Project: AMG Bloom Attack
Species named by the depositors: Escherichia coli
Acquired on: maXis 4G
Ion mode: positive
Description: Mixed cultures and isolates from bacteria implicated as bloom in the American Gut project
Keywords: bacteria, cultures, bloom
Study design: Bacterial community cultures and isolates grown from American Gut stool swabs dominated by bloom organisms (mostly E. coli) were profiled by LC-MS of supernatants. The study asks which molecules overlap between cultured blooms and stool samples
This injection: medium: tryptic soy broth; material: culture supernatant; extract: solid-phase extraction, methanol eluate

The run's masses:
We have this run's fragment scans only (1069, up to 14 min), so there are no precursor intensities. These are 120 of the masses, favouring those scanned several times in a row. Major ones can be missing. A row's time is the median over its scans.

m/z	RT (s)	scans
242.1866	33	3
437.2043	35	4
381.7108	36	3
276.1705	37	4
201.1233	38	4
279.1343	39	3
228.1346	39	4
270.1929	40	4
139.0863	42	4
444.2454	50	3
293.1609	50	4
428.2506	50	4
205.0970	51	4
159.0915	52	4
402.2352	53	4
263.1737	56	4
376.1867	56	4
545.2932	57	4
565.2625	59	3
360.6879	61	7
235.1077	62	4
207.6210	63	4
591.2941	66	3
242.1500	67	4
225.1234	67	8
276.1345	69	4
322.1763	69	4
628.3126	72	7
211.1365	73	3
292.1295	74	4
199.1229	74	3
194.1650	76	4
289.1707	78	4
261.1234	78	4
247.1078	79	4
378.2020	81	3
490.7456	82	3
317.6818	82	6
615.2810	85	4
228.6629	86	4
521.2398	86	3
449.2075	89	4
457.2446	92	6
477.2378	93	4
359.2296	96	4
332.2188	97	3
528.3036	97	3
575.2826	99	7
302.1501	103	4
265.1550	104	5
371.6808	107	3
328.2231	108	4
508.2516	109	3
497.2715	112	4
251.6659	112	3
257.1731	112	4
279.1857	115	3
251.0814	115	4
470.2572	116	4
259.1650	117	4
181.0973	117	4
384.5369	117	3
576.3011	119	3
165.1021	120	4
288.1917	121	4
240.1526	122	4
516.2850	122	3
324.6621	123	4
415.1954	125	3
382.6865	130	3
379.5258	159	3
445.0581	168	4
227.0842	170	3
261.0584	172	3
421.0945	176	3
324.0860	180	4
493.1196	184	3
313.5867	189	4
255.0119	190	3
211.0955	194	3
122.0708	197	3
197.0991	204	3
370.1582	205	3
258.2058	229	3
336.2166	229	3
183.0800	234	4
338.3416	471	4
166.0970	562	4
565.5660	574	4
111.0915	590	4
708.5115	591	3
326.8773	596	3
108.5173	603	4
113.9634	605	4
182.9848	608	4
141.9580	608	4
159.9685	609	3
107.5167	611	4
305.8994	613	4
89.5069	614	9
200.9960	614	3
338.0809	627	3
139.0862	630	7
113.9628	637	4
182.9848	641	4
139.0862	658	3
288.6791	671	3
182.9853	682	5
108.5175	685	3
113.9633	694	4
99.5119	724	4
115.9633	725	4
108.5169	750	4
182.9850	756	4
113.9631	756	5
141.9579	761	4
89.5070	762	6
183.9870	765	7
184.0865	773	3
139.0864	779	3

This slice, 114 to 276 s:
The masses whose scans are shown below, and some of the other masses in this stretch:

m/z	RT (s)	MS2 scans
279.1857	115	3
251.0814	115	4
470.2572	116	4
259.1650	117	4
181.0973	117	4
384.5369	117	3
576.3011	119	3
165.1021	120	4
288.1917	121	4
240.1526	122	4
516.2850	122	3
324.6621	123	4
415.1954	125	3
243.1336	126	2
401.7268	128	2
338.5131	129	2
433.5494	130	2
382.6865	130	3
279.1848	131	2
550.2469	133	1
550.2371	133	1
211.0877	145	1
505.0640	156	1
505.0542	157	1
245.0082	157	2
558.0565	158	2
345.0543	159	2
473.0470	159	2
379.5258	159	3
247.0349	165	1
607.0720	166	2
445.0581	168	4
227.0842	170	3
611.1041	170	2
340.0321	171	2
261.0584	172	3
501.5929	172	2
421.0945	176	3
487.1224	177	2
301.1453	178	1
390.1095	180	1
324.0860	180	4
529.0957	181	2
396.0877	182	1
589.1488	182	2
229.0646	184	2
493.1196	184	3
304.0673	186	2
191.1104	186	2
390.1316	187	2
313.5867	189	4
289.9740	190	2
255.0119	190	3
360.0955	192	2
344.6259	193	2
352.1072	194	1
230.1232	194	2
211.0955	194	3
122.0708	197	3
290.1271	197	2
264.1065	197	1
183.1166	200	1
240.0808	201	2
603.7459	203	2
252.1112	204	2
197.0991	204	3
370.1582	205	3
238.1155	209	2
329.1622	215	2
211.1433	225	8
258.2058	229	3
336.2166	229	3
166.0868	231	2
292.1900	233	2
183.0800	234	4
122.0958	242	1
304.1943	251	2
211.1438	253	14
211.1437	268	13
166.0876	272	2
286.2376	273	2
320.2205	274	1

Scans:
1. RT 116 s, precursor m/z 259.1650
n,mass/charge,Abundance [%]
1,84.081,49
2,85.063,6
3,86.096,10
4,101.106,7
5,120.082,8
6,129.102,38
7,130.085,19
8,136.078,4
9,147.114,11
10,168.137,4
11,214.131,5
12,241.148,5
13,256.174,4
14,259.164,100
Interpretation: Ion C12H23N2O4+, likely [M+H]+ of C12H22N2O4; structure open. Estimated probability 0.94. Class: Carboxylic acids and derivatives.
Peak assignments:
259.164 = precursor
168.137 = C10H18NO+
147.114 = C6H15N2O2+
130.085 = C6H12NO2+
129.102 = C6H13N2O+
101.106 = C5H13N2+
86.096 = C5H12N+
84.081 = C5H10N+

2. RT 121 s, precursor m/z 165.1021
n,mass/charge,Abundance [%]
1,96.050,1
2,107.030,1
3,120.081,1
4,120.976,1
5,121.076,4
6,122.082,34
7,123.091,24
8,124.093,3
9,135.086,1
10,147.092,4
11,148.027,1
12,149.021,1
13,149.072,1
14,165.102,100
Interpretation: Ion C9H13N2O+, likely [M+H]+ of C9H12N2O; structure open. Estimated probability 0.99. Class: Diazines.
Peak assignments:
165.102 = precursor
147.092 = C9H11N2+
123.091 = C7H11N2+
121.076 = C7H9N2+

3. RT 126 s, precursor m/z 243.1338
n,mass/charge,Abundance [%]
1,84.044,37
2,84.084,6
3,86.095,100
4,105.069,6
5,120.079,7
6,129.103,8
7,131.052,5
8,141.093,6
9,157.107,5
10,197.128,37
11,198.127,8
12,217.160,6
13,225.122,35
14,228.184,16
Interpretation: Ion C11H19N2O4+, likely [M+H]+ of C11H18N2O4; structure open. Estimated probability 0.93. Class: Carboxylic acids and derivatives.
Ranked candidates for C11H18N2O4 [M+H]+:
CC(C)CC1NC(=O)C(CCC(=O)O)NC1=O 38%
Pyroglutamylleucine, CC(C)CC(NC(=O)C1CCC(=O)N1)C(=O)O 6%
3-(5-butan-2-yl-3,6-dioxopiperazin-2-yl)propanoic acid, CCC(C)C1NC(=O)C(CCC(=O)O)NC1=O 6%
other 50%
Peak assignments:
225.122 = C11H17N2O3+
197.128 = C10H17N2O2+
129.103 = C6H13N2O+
120.079 = C8H10N+
105.069 = C8H9+
86.095 = C5H12N+
84.044 = C4H6NO+

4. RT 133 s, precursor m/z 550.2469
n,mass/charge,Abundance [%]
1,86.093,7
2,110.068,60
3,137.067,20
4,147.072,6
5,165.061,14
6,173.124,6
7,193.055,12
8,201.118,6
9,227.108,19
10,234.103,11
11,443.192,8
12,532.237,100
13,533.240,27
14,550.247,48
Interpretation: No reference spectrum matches. No formula scored well. Losses from the precursor: H2O to 532.237.

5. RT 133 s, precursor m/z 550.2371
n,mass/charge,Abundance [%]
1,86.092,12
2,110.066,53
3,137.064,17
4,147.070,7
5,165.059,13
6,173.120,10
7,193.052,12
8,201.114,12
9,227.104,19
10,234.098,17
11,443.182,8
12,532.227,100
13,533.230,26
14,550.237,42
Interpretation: Formula only (level 4): C28H29F2N7O3, [M+H]+.
Peak assignments:
550.237 = precursor
532.227 = C28H28F2N7O2+
165.059 = C4H7F2N4O+

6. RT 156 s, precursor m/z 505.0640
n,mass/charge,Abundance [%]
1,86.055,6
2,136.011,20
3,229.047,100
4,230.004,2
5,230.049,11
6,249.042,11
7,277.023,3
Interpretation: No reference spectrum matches. Tentative formulas, best first: C18H18N4NaO10S+, score 0.09.

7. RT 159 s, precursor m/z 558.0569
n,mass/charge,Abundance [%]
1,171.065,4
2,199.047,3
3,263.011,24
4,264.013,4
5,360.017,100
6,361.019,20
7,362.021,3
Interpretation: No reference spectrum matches. Tentative formulas, best first: C27H18ClNNaO9+, score 0.11.

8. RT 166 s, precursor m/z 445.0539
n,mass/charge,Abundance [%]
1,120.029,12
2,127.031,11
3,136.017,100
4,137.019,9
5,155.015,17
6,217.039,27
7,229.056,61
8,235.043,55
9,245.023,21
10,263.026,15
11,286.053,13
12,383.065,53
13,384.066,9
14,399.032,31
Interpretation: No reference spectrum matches. No formula scored well.

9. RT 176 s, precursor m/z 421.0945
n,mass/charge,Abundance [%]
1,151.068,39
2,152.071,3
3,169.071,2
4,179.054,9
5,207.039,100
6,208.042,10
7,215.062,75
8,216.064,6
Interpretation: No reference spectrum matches. Tentative formulas, best first: C14H22N4O7PS+, score 0.10.

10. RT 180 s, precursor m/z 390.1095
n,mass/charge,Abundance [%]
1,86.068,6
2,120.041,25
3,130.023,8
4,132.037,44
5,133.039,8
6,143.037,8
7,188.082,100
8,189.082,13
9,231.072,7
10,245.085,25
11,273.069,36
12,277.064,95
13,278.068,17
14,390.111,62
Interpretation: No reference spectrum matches. Tentative formulas, best first: C16H19F3N3O3S+, score 0.27.

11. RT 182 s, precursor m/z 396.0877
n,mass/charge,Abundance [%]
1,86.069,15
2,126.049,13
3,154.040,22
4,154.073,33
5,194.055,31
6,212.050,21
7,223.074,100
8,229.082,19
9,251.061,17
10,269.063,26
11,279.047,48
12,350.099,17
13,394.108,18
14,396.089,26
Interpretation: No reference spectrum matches. Tentative formulas, best first: C16H18N3O7S+, score 0.14.

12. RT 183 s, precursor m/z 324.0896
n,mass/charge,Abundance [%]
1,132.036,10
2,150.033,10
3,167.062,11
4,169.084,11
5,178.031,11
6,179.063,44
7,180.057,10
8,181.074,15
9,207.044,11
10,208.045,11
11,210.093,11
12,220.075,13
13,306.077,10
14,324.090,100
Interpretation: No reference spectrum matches. No formula scored well. Losses from the precursor: H2O to 306.077, C6H10O4 to 178.031.

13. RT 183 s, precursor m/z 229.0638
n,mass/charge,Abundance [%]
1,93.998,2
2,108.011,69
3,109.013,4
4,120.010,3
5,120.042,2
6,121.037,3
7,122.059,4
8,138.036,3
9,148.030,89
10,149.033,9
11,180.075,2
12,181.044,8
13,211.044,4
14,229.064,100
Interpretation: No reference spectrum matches. Tentative formulas, best first: C9H13N2O3S+, score 0.61. Top candidate: [M+H]+ of C9H12N2O3S. If C9H13N2O3S+: assigned ions: 181.044 C8H9N2OS+, 122.059 C7H8NO+, 108.011 C2H6NO2S+.

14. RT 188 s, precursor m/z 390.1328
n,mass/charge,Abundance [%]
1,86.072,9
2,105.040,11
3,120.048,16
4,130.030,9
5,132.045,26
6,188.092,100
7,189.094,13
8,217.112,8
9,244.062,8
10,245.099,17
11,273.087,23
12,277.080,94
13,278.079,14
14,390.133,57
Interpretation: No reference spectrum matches. Tentative formulas, best first: C15H24N3O7S+, score 0.10.

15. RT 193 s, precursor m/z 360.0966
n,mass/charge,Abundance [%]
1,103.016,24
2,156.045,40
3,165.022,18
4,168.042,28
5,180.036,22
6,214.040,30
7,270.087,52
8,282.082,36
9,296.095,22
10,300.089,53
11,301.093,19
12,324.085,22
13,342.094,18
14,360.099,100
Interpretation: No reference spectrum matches. No formula scored well. Losses from the precursor: C6H10O4 to 214.040.

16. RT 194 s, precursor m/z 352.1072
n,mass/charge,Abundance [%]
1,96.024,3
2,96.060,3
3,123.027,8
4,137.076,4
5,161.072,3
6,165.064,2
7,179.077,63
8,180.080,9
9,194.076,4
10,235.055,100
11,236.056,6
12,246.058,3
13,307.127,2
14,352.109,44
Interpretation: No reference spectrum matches. No formula scored well.

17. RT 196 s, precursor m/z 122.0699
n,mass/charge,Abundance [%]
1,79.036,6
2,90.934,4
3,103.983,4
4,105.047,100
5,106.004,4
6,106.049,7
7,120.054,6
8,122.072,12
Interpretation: The ion is C6H8N3+. A better scan would help confirm this.

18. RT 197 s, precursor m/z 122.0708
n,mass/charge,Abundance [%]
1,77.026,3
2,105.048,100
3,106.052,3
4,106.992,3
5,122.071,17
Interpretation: Ion C6H8N3+, likely [M+H]+ of C6H7N3; structure open.

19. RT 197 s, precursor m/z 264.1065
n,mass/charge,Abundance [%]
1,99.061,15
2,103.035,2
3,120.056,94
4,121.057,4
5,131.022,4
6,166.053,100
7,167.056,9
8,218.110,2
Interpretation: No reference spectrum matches. No formula scored well.

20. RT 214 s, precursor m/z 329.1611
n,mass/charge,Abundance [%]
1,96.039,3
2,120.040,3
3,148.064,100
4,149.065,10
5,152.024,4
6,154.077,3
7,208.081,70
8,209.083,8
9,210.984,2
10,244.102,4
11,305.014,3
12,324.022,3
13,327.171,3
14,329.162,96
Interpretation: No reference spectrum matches. Tentative formulas, best first: C17H21N4O3+, score 0.55. Top candidate: [M+H]+ of C17H20N4O3.

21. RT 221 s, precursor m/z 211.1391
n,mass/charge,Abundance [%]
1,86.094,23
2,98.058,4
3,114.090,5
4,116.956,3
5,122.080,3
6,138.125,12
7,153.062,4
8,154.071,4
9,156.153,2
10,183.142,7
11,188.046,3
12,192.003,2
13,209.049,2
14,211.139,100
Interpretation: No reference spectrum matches. No formula scored well. Losses from the precursor: CO to 183.142. Low-mass fragments fit 122.080 C4H12NO3+.

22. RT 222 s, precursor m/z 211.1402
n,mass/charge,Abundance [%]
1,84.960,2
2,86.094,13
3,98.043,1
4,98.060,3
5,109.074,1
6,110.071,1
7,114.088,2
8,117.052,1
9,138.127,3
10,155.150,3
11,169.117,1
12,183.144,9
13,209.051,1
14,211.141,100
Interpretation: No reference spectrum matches. No formula scored well. Losses from the precursor: CO to 183.144.

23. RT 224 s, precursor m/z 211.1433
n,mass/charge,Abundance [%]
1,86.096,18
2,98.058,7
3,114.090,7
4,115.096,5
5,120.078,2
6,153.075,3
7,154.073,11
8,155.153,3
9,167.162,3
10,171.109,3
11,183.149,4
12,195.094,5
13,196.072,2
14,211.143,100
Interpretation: [M+H]+ of C11H18N2O2; a weak lead is Cyclo(proline-leucine), CC(C)CC1NC(=O)C2CCCN2C1=O or something close to it. Estimated probability 0.60. Class: Carboxylic acids and derivatives.
Ranked candidates for C11H18N2O2 [M+H]+:
Cyclo(proline-leucine), CC(C)CC1NC(=O)C2CCCN2C1=O 39%
CCCCC1NC(=O)C2CCCN2C1=O 6%
other 55%
Peak assignments:
211.143 = precursor
183.149 = C10H19N2O+
155.153 = C9H19N2+
114.090 = C6H12NO+
98.058 = C5H8NO+
86.096 = C5H12N+

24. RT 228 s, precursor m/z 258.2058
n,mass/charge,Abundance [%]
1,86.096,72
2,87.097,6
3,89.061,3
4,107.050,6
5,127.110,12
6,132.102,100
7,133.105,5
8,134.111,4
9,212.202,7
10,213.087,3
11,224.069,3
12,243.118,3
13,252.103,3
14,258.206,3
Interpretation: Ion C14H28NO3+, likely [M+H]+ of C14H27NO3; structure open. Estimated probability 0.98. Class: Carboxylic acids and derivatives.
Ranked candidates for C14H27NO3 [M+H]+:
Leu-C8:0, CCCCCCCC(=O)NC(CC(C)C)C(=O)O 14%
3-methyl-2-(octanoylamino)pentanoic acid, CCCCCCCC(=O)NC(C(=O)O)C(C)CC (in silico) 6%
other 80%
Peak assignments:
258.206 = precursor
212.202 = C13H26NO+
132.102 = C6H14NO2+
127.110 = C8H15O+
107.050 = C7H7O+
86.096 = C5H12N+

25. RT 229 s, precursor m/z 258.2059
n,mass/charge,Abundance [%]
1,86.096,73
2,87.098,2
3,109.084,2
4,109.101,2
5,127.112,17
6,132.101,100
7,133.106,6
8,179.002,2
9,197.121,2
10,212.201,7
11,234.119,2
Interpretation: Ion C14H28NO3+, likely [M+H]+ of C14H27NO3; structure open. Estimated probability 0.99. Class: Carboxylic acids and derivatives.
Ranked candidates for C14H27NO3 [M+H]+:
Leu-C8:0, CCCCCCCC(=O)NC(CC(C)C)C(=O)O 14%
3-methyl-2-(octanoylamino)pentanoic acid, CCCCCCCC(=O)NC(C(=O)O)C(C)CC (in silico) 6%
other 80%
Peak assignments:
212.201 = C13H26NO+
132.101 = C6H14NO2+
127.112 = C8H15O+
86.096 = C5H12N+

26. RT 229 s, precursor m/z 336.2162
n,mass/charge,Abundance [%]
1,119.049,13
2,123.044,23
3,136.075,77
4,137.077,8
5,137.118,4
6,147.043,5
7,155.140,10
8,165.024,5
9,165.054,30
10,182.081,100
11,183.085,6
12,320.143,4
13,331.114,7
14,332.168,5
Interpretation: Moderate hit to C10:0 N-Acyl Tyrosine, CCCCCCCCCC(=O)NC(Cc1ccc(O)cc1)C(=O)O; C19H29NO4 as [M+H]+. The formula is firmer than the structure. Belongs to Organic acids and derivatives > Carboxylic acids and derivatives.
Peak assignments:
182.081 = C9H12NO3+
165.054 = C9H9O3+
147.043 = C9H7O2+
136.075 = C8H10NO+
123.044 = C7H7O2+
119.049 = C8H7O+

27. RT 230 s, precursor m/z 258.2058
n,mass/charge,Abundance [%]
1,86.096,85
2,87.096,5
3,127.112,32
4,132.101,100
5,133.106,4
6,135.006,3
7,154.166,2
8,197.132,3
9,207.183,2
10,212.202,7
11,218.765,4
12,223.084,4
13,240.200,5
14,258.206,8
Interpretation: Ion C14H28NO3+, likely [M+H]+ of C14H27NO3; structure open. Estimated probability 0.98. Class: Carboxylic acids and derivatives.
Ranked candidates for C14H27NO3 [M+H]+:
Leu-C8:0, CCCCCCCC(=O)NC(CC(C)C)C(=O)O 14%
3-methyl-2-(octanoylamino)pentanoic acid, CCCCCCCC(=O)NC(C(=O)O)C(C)CC (in silico) 6%
other 80%
Peak assignments:
258.206 = precursor
212.202 = C13H26NO+
132.101 = C6H14NO2+
127.112 = C8H15O+
86.096 = C5H12N+

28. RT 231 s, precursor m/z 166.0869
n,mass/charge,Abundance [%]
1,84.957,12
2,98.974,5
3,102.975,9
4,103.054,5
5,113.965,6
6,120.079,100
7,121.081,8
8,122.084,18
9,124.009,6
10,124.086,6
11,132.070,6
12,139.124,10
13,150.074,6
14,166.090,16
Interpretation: The ion is C9H12NO2+. Estimated probability 0.99.
Ranked candidates:
Cinnamic acid, O=C(O)C=Cc1ccccc1 as [M+NH4]+ 26%
Phenylalanine, NC(Cc1ccccc1)C(=O)O as [M+H]+ 7%
other 67%
Peak assignments:
120.079 = C8H10N+
103.054 = C8H7+

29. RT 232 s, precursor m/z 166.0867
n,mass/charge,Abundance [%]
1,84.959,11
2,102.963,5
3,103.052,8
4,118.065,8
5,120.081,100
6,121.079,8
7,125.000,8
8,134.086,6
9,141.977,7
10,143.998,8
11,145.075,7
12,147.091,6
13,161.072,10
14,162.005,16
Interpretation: The ion is C9H12NO2+. Estimated probability 1.00.
Ranked candidates:
Cinnamic acid, O=C(O)C=Cc1ccccc1 as [M+NH4]+ 29%
Phenylalanine, NC(Cc1ccccc1)C(=O)O as [M+H]+ 3%
other 68%
Peak assignments:
120.081 = C8H10N+
118.065 = C8H8N+

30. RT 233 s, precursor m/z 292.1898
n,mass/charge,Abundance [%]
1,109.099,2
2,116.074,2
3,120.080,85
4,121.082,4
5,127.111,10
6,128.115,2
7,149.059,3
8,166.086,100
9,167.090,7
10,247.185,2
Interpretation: Neutral formula C17H25NO3 ([M+H]+); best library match Phe-C8:0, SMILES CCCCCCCC(=O)NC(Cc1ccccc1)C(=O)O. Regioisomers cannot be ruled out by MS2.
Peak assignments:
166.086 = C9H12NO2+ (*NC(Cc1ccccc1)C(=O)O)
149.059 = C9H9O2+ (*C(Cc1ccccc1)C(=O)O)
127.111 = C8H15O+ (*C(=O)CCCCCCC)
120.080 = C8H10N+ phenylalanine immonium
109.099 = C8H13+

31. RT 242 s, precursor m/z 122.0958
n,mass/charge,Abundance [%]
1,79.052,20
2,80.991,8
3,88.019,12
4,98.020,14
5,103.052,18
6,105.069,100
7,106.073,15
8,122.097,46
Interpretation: The ion is C8H12N+. Estimated probability 1.00.
Peak assignments:
122.097 = precursor
105.069 = C8H9+

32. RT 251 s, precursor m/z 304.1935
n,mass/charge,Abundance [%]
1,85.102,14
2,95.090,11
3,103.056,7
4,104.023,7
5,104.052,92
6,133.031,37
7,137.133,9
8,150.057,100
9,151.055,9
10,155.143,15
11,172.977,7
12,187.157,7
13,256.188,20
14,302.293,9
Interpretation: [M+H]+ of C15H29NO3S; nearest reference C(CCCCCCCC)C(=O)NC(CCSC)C(=O)O, or a close isomer.
Peak assignments:
256.188 = C14H26NO3+
155.143 = C10H19O+
150.057 = C5H12NO2S+
137.133 = C10H17+
133.031 = C5H9O2S+
104.052 = C4H10NS+
85.102 = C6H13+

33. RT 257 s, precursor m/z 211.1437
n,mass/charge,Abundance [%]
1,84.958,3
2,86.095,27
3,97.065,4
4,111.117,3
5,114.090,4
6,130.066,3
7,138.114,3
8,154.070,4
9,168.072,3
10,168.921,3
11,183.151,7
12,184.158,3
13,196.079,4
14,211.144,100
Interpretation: The ion is C11H19N2O2+. Estimated probability 0.93.
Ranked candidates for C11H18N2O2 [M+H]+:
Cyclo(proline-leucine), CC(C)CC1NC(=O)C2CCCN2C1=O 19%
CCCCC1NC(=O)C2CCCN2C1=O 12%
other 69%
Peak assignments:
211.144 = precursor
130.066 = C9H8N+
114.090 = C6H12NO+
111.117 = C8H15+
97.065 = C6H9O+
86.095 = C5H12N+

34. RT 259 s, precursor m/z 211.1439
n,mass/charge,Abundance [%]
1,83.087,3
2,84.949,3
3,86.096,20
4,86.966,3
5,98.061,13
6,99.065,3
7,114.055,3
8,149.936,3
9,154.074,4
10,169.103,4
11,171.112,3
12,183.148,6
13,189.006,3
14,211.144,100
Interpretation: The ion is C11H19N2O2+. Estimated probability 0.96. Class: Carboxylic acids and derivatives.
Ranked candidates for C11H18N2O2 [M+H]+:
Cyclo(proline-leucine), CC(C)CC1NC(=O)C2CCCN2C1=O 14%
CCCCC1NC(=O)C2CCCN2C1=O 7%
other 79%
Peak assignments:
211.144 = precursor
183.148 = C10H19N2O+
171.112 = C8H15N2O2+
114.055 = C5H8NO2+
98.061 = C5H8NO+
86.096 = C5H12N+

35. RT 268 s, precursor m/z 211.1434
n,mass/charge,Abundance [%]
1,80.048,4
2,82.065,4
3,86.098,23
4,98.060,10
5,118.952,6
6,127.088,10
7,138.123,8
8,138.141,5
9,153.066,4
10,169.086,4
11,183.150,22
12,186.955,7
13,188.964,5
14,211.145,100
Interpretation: The ion is C11H19N2O2+. Estimated probability 0.96. Class: Carboxylic acids and derivatives.
Ranked candidates for C11H18N2O2 [M+H]+:
Cyclo(proline-leucine), CC(C)CC1NC(=O)C2CCCN2C1=O 39%
other 61%
Peak assignments:
211.145 = precursor
183.150 = C10H19N2O+
153.066 = C7H9N2O2+
98.060 = C5H8NO+
86.098 = C5H12N+
82.065 = C5H8N+
80.048 = C5H6N+

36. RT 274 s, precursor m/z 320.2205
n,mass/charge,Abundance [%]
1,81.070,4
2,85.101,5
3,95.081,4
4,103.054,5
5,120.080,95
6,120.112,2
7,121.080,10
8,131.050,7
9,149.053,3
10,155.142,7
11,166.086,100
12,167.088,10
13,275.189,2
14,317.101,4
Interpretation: [M+H]+, C19H29NO3, CCCCCCCCCC(=O)NC(Cc1ccccc1)C(=O)O, Phe-C10:0 [level 2] Regioisomers cannot be ruled out by MS2.
Peak assignments:
166.086 = C9H12NO2+ (*NC(Cc1ccccc1)C(=O)O)
155.142 = C10H19O+ (*C(=O)CCCCCCCCC)
131.050 = C9H7O+
120.080 = C8H10N+ phenylalanine immonium
103.054 = C8H7+
85.101 = C6H13+
81.070 = C6H9+

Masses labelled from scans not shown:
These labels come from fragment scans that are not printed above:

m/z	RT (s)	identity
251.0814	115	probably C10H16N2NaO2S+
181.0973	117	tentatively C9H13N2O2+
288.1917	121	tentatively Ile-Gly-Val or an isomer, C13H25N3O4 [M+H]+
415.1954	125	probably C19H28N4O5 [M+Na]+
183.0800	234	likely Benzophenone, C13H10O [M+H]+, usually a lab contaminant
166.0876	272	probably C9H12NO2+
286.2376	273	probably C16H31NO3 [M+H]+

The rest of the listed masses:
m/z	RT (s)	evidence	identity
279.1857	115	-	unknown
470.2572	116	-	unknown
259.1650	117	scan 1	probably C12H22N2O4 [M+H]+
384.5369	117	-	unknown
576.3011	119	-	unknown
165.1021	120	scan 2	probably C9H12N2O [M+H]+
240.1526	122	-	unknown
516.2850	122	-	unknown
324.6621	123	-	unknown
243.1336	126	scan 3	probably C11H18N2O4 [M+H]+
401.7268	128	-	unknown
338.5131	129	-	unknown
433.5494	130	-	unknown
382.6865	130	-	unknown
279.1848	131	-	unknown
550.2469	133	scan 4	unknown
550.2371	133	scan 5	probably C28H29F2N7O3 [M+H]+
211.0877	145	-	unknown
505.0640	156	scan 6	unknown
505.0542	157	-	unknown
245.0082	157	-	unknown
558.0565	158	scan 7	unknown
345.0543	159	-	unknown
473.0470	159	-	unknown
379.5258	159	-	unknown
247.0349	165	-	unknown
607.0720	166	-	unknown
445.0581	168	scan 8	unknown
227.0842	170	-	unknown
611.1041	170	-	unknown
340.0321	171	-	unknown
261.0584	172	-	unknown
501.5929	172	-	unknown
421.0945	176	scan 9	unknown
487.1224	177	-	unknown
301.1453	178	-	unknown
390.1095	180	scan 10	unknown
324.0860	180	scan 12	unknown
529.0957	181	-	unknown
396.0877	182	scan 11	unknown
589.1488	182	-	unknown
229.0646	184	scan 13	unknown
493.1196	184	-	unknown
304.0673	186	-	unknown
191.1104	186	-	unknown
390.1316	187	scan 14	unknown
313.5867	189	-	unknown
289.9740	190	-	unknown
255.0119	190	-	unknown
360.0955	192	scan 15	unknown
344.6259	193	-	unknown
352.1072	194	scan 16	unknown
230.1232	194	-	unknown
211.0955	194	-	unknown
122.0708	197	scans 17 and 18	probably C6H7N3 [M+H]+
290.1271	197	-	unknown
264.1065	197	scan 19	unknown
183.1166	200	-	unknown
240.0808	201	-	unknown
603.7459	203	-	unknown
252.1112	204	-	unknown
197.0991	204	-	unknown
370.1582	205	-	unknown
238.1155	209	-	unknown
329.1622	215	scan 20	unknown
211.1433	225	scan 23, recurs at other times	tentatively Cyclo(proline-leucine) or an isomer, C11H18N2O2 [M+H]+ (perhaps background, or a peak's tail)
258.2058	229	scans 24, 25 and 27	probably C14H27NO3 [M+H]+
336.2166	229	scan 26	tentatively C10:0 N-Acyl Tyrosine or an isomer, C19H29NO4 [M+H]+
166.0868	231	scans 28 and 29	C9H12NO2+
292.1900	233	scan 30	putatively Phe-C8:0, C17H25NO3 [M+H]+
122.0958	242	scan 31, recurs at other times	C8H12N+ (perhaps background, or a peak's tail)
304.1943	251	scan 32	tentatively CCCCCCCCCC(=O)NC(CCSC)C(=O)O or an isomer, C15H29NO3S [M+H]+
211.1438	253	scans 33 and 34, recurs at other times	C11H19N2O2+ (perhaps background, or a peak's tail)
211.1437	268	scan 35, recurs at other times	C11H19N2O2+ (perhaps background, or a peak's tail)
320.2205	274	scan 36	putatively Phe-C10:0, C19H29NO3 [M+H]+